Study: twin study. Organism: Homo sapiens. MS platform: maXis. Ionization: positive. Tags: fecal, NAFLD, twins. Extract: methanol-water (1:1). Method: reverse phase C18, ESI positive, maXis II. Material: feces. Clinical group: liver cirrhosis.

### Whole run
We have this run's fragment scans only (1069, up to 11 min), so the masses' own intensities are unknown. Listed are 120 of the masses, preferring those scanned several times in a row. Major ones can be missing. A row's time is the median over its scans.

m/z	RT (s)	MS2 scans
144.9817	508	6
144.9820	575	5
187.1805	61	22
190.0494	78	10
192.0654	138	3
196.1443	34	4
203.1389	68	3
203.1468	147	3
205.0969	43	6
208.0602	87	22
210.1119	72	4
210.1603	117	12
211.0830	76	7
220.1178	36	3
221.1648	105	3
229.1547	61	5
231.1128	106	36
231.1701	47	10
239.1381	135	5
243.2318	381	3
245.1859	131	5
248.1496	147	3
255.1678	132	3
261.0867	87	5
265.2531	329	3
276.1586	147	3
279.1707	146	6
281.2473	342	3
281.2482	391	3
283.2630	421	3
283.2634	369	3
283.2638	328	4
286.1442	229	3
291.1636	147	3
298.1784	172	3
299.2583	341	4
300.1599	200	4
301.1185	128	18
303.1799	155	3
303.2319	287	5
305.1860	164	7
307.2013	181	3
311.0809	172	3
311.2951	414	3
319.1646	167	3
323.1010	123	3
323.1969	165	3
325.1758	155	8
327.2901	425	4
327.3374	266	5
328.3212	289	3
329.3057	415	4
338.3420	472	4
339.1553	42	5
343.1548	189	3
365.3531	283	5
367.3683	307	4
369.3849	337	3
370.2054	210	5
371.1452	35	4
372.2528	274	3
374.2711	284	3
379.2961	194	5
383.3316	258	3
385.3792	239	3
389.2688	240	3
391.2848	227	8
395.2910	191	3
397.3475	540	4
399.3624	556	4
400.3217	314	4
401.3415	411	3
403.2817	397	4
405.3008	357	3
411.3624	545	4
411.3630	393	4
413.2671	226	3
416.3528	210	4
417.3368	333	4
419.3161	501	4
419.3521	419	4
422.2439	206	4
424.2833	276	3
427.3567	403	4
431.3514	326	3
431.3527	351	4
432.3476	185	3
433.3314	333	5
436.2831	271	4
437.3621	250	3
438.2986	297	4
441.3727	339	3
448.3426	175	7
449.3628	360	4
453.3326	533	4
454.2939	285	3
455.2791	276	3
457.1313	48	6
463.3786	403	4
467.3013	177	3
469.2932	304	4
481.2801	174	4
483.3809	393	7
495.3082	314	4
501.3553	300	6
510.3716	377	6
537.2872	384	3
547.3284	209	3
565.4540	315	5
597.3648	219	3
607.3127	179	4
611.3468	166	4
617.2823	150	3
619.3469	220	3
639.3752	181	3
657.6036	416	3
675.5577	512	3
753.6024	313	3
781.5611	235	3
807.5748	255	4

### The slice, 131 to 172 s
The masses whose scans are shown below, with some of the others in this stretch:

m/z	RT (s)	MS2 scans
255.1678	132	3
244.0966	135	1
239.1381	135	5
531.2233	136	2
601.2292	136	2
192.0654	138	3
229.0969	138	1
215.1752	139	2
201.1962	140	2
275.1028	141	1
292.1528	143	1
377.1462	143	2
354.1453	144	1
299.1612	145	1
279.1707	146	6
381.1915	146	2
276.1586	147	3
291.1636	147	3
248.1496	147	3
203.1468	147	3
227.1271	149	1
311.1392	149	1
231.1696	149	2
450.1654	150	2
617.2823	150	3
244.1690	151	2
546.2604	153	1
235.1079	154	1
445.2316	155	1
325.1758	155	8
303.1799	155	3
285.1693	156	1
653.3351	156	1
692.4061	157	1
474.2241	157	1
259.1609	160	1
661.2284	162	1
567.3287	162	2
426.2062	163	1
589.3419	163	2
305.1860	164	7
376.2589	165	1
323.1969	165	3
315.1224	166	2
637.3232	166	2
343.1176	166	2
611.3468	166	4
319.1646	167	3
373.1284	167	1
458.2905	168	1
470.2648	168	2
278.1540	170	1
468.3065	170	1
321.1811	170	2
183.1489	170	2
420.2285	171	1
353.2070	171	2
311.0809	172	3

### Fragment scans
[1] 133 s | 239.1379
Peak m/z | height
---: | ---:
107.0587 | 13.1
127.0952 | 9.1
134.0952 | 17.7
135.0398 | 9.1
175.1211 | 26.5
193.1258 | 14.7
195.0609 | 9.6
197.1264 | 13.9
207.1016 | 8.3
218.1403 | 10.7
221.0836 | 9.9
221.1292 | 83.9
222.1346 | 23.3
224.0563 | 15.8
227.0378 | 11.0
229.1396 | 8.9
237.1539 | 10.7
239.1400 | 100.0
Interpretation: Losses from the precursor: C2H2O to 197.1264, CH2O2 + H2O to 175.1211.

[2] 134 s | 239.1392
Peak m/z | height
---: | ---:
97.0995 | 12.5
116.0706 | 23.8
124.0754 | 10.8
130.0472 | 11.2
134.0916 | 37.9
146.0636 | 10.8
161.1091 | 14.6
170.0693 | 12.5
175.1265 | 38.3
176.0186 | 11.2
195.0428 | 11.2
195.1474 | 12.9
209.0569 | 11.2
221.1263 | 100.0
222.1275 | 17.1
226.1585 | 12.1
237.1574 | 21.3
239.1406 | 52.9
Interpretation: Low-mass fragments fit 124.0754 C7H10NO+, 116.0706 C5H10NO2+.

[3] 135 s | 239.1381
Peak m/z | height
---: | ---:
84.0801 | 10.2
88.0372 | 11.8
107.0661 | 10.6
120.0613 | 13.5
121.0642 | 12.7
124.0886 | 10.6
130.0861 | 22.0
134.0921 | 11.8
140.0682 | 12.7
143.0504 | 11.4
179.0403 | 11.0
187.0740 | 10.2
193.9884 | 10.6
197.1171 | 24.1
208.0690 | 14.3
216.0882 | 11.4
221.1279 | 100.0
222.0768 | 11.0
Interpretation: The ion is C12H19N2O3+. This scan alone may not settle the call.
Peak formulas, by exact mass: m/z 221.1279 C12H17N2O2+ | m/z 197.1171 C11H17O3+ | m/z 130.0861 C6H12NO2+ | m/z 121.0642 C8H9O+ | m/z 84.0801 C5H10N+

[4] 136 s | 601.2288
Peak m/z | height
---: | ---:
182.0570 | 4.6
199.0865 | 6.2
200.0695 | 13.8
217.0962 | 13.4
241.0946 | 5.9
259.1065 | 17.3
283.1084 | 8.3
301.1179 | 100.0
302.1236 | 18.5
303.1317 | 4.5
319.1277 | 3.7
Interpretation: Ion formula probably C32H33N4O8+. This ion alone may not settle the call.
Peak formulas, by exact mass: m/z 301.1179 C16H17N2O4+ | m/z 259.1065 C14H15N2O3+ | m/z 217.0962 C12H13N2O2+ | m/z 200.0695 C12H10NO2+ | m/z 199.0865 C12H11N2O+

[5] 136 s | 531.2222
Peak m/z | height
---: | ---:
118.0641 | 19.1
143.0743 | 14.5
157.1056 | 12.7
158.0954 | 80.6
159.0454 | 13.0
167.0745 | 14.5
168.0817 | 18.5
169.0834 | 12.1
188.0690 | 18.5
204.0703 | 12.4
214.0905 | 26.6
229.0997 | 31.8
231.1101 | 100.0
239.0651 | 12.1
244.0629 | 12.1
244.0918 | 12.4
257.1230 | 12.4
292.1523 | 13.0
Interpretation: Low-mass fragments fit 158.0954 C11H12N+.

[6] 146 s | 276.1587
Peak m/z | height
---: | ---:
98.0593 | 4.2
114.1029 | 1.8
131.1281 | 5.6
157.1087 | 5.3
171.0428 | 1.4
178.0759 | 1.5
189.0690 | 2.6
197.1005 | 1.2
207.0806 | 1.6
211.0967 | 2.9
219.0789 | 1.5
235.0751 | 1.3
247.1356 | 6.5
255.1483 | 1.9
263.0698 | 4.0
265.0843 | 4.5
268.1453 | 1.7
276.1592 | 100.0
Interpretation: Low-mass fragments fit 131.1281 C5H15N4+.

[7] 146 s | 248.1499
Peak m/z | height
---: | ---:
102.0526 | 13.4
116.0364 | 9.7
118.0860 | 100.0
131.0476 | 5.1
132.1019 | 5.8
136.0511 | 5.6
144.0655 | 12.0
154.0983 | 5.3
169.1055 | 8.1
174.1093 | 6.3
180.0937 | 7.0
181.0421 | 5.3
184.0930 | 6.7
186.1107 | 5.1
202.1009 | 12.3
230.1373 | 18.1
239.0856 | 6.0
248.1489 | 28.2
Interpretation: [M+H]+ of C11H21NO5; best candidate, uncertain: CCOC(=O)CCNC(=O)C(O)C(C)(C)CO. Class: Carboxylic acids and derivatives. This scan alone may not settle the call.
Peak formulas, by exact mass: m/z 248.1489 C11H22NO5+ precursor | m/z 230.1373 C11H20NO4+ | m/z 144.0655 C6H10NO3+ | m/z 132.1019 C6H14NO2+ | m/z 118.0860 C5H12NO2+
Possible structures for C11H21NO5 [M+H]+ (probability): 68% CCOC(=O)CCNC(=O)C(O)C(C)(C)CO | 32% none of these

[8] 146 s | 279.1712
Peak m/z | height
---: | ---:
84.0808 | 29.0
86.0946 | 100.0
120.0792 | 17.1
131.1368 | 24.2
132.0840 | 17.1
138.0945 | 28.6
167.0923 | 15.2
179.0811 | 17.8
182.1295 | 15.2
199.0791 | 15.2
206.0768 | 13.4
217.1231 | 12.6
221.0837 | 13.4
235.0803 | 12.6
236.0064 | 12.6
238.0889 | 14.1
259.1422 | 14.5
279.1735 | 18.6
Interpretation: The ion is C15H23N2O3+. This scan alone may not settle the call. Much of the strong signal is not assigned to this ion.

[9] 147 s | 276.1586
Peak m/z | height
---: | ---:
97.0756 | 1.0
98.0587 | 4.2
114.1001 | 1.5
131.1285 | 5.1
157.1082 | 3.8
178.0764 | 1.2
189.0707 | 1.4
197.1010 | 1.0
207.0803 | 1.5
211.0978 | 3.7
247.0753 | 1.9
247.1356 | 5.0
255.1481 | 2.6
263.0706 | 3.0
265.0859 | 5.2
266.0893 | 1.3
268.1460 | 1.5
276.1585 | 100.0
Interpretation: Low-mass fragments fit 157.1082 C6H13N4O+, 131.1285 C5H15N4+, 97.0756 C5H9N2+.

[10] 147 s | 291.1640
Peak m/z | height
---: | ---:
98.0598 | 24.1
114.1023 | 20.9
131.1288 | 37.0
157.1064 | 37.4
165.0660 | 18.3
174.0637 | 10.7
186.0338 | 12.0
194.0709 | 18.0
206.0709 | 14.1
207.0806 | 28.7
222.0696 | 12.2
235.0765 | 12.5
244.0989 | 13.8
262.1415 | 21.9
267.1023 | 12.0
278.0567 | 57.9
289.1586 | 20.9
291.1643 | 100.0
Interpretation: Low-mass fragments fit 131.1288 C5H15N4+, 114.1023 C5H12N3+.

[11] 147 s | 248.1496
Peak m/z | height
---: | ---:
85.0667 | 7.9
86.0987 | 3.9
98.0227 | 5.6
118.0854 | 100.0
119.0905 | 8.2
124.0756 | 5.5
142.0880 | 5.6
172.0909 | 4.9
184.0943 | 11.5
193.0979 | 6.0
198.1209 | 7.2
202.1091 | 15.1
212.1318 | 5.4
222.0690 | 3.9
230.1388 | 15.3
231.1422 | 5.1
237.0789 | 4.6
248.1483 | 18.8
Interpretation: Likely formula C11H21NO5 ([M+H]+, ion C11H22NO5+). Class: Carboxylic acids and derivatives.
Peak formulas, by exact mass: m/z 248.1483 C11H22NO5+ precursor | m/z 230.1388 C11H20NO4+ | m/z 124.0756 C7H10NO+ | m/z 118.0854 C5H12NO2+ | m/z 98.0227 C4H4NO2+

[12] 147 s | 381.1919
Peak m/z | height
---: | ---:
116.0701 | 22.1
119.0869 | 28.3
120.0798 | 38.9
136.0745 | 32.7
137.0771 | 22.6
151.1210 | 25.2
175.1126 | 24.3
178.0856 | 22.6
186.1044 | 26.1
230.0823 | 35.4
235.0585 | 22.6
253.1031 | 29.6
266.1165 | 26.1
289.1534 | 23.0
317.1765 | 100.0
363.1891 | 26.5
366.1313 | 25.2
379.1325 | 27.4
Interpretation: Low-mass fragments fit 120.0798 C8H10N+, 116.0701 C5H10NO2+.

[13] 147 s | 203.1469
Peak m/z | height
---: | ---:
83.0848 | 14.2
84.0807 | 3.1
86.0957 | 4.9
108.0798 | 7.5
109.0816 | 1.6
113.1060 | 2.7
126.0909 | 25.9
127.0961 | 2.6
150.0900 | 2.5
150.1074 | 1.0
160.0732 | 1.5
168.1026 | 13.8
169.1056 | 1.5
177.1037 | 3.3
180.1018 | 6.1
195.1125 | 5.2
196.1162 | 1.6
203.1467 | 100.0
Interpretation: Low-mass fragments fit 83.0848 C6H11+.

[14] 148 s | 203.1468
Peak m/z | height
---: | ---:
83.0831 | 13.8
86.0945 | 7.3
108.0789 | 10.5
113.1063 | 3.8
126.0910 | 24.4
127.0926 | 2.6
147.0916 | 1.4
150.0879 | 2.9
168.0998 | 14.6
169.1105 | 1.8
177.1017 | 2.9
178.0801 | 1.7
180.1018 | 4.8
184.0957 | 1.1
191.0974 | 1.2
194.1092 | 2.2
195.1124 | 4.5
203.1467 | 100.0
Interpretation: Unknown.

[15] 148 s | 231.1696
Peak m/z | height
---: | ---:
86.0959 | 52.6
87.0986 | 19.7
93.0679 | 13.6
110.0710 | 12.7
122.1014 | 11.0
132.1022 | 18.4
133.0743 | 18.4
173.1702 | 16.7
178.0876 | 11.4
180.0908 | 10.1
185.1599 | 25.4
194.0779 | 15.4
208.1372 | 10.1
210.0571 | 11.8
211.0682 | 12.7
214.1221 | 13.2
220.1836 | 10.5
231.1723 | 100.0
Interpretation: Low-mass fragments fit 86.0959 C5H12N+.

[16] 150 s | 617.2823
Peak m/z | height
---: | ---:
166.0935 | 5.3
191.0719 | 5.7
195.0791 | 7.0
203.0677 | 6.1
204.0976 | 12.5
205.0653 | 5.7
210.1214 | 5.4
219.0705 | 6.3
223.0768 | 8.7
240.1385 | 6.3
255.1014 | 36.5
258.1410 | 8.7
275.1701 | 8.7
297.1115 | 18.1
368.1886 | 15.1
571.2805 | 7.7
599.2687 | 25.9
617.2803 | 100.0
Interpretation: Losses from the precursor: H2O to 599.2687.

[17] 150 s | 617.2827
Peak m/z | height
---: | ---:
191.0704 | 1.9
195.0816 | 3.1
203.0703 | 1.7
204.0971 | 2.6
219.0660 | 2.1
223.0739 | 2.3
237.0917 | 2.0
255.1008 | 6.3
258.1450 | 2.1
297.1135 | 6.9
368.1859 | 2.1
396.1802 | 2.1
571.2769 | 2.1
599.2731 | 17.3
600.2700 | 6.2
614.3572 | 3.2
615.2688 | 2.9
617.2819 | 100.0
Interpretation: Losses from the precursor: CH2O2 to 571.2769.

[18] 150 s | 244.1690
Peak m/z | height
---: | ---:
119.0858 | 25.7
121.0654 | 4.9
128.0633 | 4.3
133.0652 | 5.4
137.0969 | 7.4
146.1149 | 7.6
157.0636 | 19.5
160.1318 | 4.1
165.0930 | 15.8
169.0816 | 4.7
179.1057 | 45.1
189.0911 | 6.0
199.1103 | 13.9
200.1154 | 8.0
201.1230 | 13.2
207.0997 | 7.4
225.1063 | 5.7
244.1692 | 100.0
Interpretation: The ion is C16H22NO+.

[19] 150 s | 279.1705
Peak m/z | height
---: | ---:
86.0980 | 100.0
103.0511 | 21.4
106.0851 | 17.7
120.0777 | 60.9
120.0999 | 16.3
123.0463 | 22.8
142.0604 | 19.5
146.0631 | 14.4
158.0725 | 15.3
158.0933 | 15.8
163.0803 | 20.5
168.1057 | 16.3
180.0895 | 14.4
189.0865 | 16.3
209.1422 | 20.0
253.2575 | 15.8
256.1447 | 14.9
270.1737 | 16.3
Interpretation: Likely formula C15H22N2O3 ([M+H]+, ion C15H23N2O3+). Much of the strong signal is not assigned to this ion.

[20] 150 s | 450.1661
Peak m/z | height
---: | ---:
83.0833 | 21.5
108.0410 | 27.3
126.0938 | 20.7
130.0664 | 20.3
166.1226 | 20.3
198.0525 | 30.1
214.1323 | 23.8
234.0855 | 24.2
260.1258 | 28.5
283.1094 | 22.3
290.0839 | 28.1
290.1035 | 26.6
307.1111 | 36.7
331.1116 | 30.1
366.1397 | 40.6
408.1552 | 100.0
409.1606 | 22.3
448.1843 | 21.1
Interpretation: Losses from the precursor: C2H2O to 408.1552. Low-mass fragments fit 166.1226 C10H16NO+.

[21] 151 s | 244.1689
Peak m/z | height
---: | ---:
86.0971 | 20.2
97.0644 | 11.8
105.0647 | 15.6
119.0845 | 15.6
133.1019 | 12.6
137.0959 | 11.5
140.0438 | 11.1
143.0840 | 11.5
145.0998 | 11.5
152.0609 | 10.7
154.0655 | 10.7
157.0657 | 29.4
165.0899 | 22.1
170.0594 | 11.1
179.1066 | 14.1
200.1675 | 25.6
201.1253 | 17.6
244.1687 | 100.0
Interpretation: The ion is C16H22NO+. This scan alone may not settle the call.

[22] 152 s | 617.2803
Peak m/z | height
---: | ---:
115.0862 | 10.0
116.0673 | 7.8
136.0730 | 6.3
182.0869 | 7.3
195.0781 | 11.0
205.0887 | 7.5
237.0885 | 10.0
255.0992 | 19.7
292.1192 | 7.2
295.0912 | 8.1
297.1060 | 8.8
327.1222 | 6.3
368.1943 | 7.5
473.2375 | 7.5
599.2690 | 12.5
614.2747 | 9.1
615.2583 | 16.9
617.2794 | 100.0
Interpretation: Losses from the precursor: H2O to 599.2690. Low-mass fragments fit 115.0862 C5H11N2O+.

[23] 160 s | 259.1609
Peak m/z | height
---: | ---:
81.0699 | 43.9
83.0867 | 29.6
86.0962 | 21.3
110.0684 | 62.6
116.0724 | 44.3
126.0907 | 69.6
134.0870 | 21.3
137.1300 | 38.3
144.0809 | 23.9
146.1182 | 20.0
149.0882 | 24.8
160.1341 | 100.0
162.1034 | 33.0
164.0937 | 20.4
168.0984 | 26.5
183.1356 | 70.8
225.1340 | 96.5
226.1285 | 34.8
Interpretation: Low-mass fragments fit 86.0962 C5H12N+.

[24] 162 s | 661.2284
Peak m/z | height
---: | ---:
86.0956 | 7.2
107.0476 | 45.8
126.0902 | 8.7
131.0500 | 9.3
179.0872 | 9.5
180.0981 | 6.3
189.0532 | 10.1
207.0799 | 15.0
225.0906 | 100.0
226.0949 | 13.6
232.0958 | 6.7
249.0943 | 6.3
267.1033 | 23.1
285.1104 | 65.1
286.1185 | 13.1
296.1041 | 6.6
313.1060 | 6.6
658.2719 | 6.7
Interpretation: Low-mass fragments fit 86.0956 C5H12N+.

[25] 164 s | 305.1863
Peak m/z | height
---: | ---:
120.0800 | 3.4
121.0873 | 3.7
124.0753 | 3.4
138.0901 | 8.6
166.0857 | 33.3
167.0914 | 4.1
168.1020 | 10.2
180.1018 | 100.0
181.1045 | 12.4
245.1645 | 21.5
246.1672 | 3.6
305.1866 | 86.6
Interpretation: The ion is C17H25N2O3+.
Peak formulas, by exact mass: m/z 305.1866 C17H25N2O3+ precursor | m/z 245.1645 C15H21N2O+ | m/z 180.1018 C10H14NO2+ | m/z 168.1020 C9H14NO2+ | m/z 166.0857 C9H12NO2+ | m/z 138.0901 C8H12NO+

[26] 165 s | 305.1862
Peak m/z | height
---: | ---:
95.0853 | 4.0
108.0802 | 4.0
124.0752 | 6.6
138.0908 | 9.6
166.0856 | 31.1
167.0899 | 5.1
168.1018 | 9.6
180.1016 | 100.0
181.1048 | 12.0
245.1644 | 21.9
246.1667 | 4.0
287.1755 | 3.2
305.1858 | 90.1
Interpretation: The ion is C17H25N2O3+.
Peak formulas, by exact mass: m/z 305.1858 C17H25N2O3+ precursor | m/z 245.1644 C15H21N2O+ | m/z 180.1016 C10H14NO2+ | m/z 168.1018 C9H14NO2+ | m/z 166.0856 C9H12NO2+ | m/z 138.0908 C8H12NO+ | m/z 124.0752 C7H10NO+ | m/z 108.0802 C7H10N+ | m/z 95.0853 C7H11+

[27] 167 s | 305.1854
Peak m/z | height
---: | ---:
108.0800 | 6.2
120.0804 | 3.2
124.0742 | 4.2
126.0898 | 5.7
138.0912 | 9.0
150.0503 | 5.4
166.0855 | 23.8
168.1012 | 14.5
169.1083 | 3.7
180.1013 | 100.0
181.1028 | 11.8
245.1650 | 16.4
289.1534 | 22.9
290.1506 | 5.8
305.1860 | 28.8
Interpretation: The ion is C17H25N2O3+.
Peak formulas, by exact mass: m/z 305.1860 C17H25N2O3+ precursor | m/z 289.1534 C16H21N2O3+ | m/z 245.1650 C15H21N2O+ | m/z 180.1013 C10H14NO2+ | m/z 168.1012 C9H14NO2+ | m/z 166.0855 C9H12NO2+ | m/z 138.0912 C8H12NO+ | m/z 108.0800 C7H10N+

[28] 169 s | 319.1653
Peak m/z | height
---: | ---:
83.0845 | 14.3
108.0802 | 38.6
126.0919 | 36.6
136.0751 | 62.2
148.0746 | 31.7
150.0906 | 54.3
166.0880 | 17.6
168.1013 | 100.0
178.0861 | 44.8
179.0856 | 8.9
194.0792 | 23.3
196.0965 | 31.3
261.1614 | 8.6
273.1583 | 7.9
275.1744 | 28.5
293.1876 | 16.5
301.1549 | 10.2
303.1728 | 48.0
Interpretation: Ion formula probably C17H23N2O4+.
Peak formulas, by exact mass: m/z 301.1549 C17H21N2O3+ | m/z 275.1744 C16H23N2O2+ | m/z 273.1583 C16H21N2O2+ | m/z 196.0965 C10H14NO3+ | m/z 179.0856 C14H11+ | m/z 178.0861 C10H12NO2+ | m/z 168.1013 C9H14NO2+ | m/z 150.0906 C9H12NO+ | m/z 148.0746 C9H10NO+ | m/z 136.0751 C8H10NO+ | m/z 126.0919 C7H12NO+ | m/z 108.0802 C7H10N+ | m/z 83.0845 C6H11+

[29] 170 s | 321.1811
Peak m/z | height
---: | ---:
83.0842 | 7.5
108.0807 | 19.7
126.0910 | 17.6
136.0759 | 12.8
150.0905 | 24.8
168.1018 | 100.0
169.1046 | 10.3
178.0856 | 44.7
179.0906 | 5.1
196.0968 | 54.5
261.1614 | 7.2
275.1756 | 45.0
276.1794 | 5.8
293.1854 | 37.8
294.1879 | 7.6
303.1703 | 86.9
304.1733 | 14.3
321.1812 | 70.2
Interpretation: Likely formula C17H24N2O4 ([M+H]+, ion C17H25N2O4+).
Peak formulas, by exact mass: m/z 321.1812 C17H25N2O4+ precursor | m/z 303.1703 C17H23N2O3+ | m/z 293.1854 C16H25N2O3+ | m/z 275.1756 C16H23N2O2+ | m/z 196.0968 C10H14NO3+ | m/z 178.0856 C10H12NO2+ | m/z 168.1018 C9H14NO2+ | m/z 150.0905 C9H12NO+ | m/z 136.0759 C8H10NO+ | m/z 126.0910 C7H12NO+ | m/z 108.0807 C7H10N+

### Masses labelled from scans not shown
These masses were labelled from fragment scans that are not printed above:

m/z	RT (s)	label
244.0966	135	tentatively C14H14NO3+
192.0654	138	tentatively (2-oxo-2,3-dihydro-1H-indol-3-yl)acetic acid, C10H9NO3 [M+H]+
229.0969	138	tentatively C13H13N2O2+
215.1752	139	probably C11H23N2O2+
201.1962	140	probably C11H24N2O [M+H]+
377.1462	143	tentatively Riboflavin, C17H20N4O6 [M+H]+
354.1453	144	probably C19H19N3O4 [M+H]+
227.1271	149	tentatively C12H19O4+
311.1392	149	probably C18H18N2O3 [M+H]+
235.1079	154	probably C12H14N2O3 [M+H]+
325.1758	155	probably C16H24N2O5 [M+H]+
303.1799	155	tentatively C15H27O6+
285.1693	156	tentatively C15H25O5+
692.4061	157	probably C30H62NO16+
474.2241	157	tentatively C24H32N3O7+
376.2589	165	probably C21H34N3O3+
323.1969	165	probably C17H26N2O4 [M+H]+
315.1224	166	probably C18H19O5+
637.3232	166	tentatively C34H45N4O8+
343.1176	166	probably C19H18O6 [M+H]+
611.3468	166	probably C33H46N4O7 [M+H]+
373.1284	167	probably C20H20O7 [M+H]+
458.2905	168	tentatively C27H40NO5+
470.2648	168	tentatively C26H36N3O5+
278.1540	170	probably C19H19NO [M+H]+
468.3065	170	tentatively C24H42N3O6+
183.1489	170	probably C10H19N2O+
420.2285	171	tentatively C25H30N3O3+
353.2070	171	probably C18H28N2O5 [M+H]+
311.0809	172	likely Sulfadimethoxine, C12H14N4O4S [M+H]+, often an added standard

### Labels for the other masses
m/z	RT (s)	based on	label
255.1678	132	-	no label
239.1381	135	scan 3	probably C12H19N2O3+
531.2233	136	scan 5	no label
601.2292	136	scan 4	tentatively C32H33N4O8+
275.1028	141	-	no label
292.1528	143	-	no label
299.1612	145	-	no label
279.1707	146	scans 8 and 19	probably C15H22N2O3 [M+H]+ (the spectrum may be mixed)
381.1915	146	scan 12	no label
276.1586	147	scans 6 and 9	no label
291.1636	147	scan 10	no label
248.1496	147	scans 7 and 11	tentatively CCOC(=O)CCNC(=O)C(O)C(C)(C)CO, C11H21NO5 [M+H]+
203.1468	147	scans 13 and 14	no label
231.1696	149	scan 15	no label
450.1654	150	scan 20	no label
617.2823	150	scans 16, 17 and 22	no label
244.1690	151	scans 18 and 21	probably C16H22NO+
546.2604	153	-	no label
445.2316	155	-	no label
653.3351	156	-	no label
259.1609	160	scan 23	no label
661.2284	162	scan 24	no label
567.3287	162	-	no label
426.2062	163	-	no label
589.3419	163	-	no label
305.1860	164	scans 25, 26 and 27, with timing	probably [M+H-H2O]+ of the molecule that gives 323.1969 (C17H26N2O4)
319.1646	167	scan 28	tentatively C17H23N2O4+
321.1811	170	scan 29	probably C17H24N2O4 [M+H]+

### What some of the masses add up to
- At 165 s, 2 masses probably come from one molecule, C17H26N2O4: 323.1969 [M+H]+ and 305.1860 [M+H-H2O]+.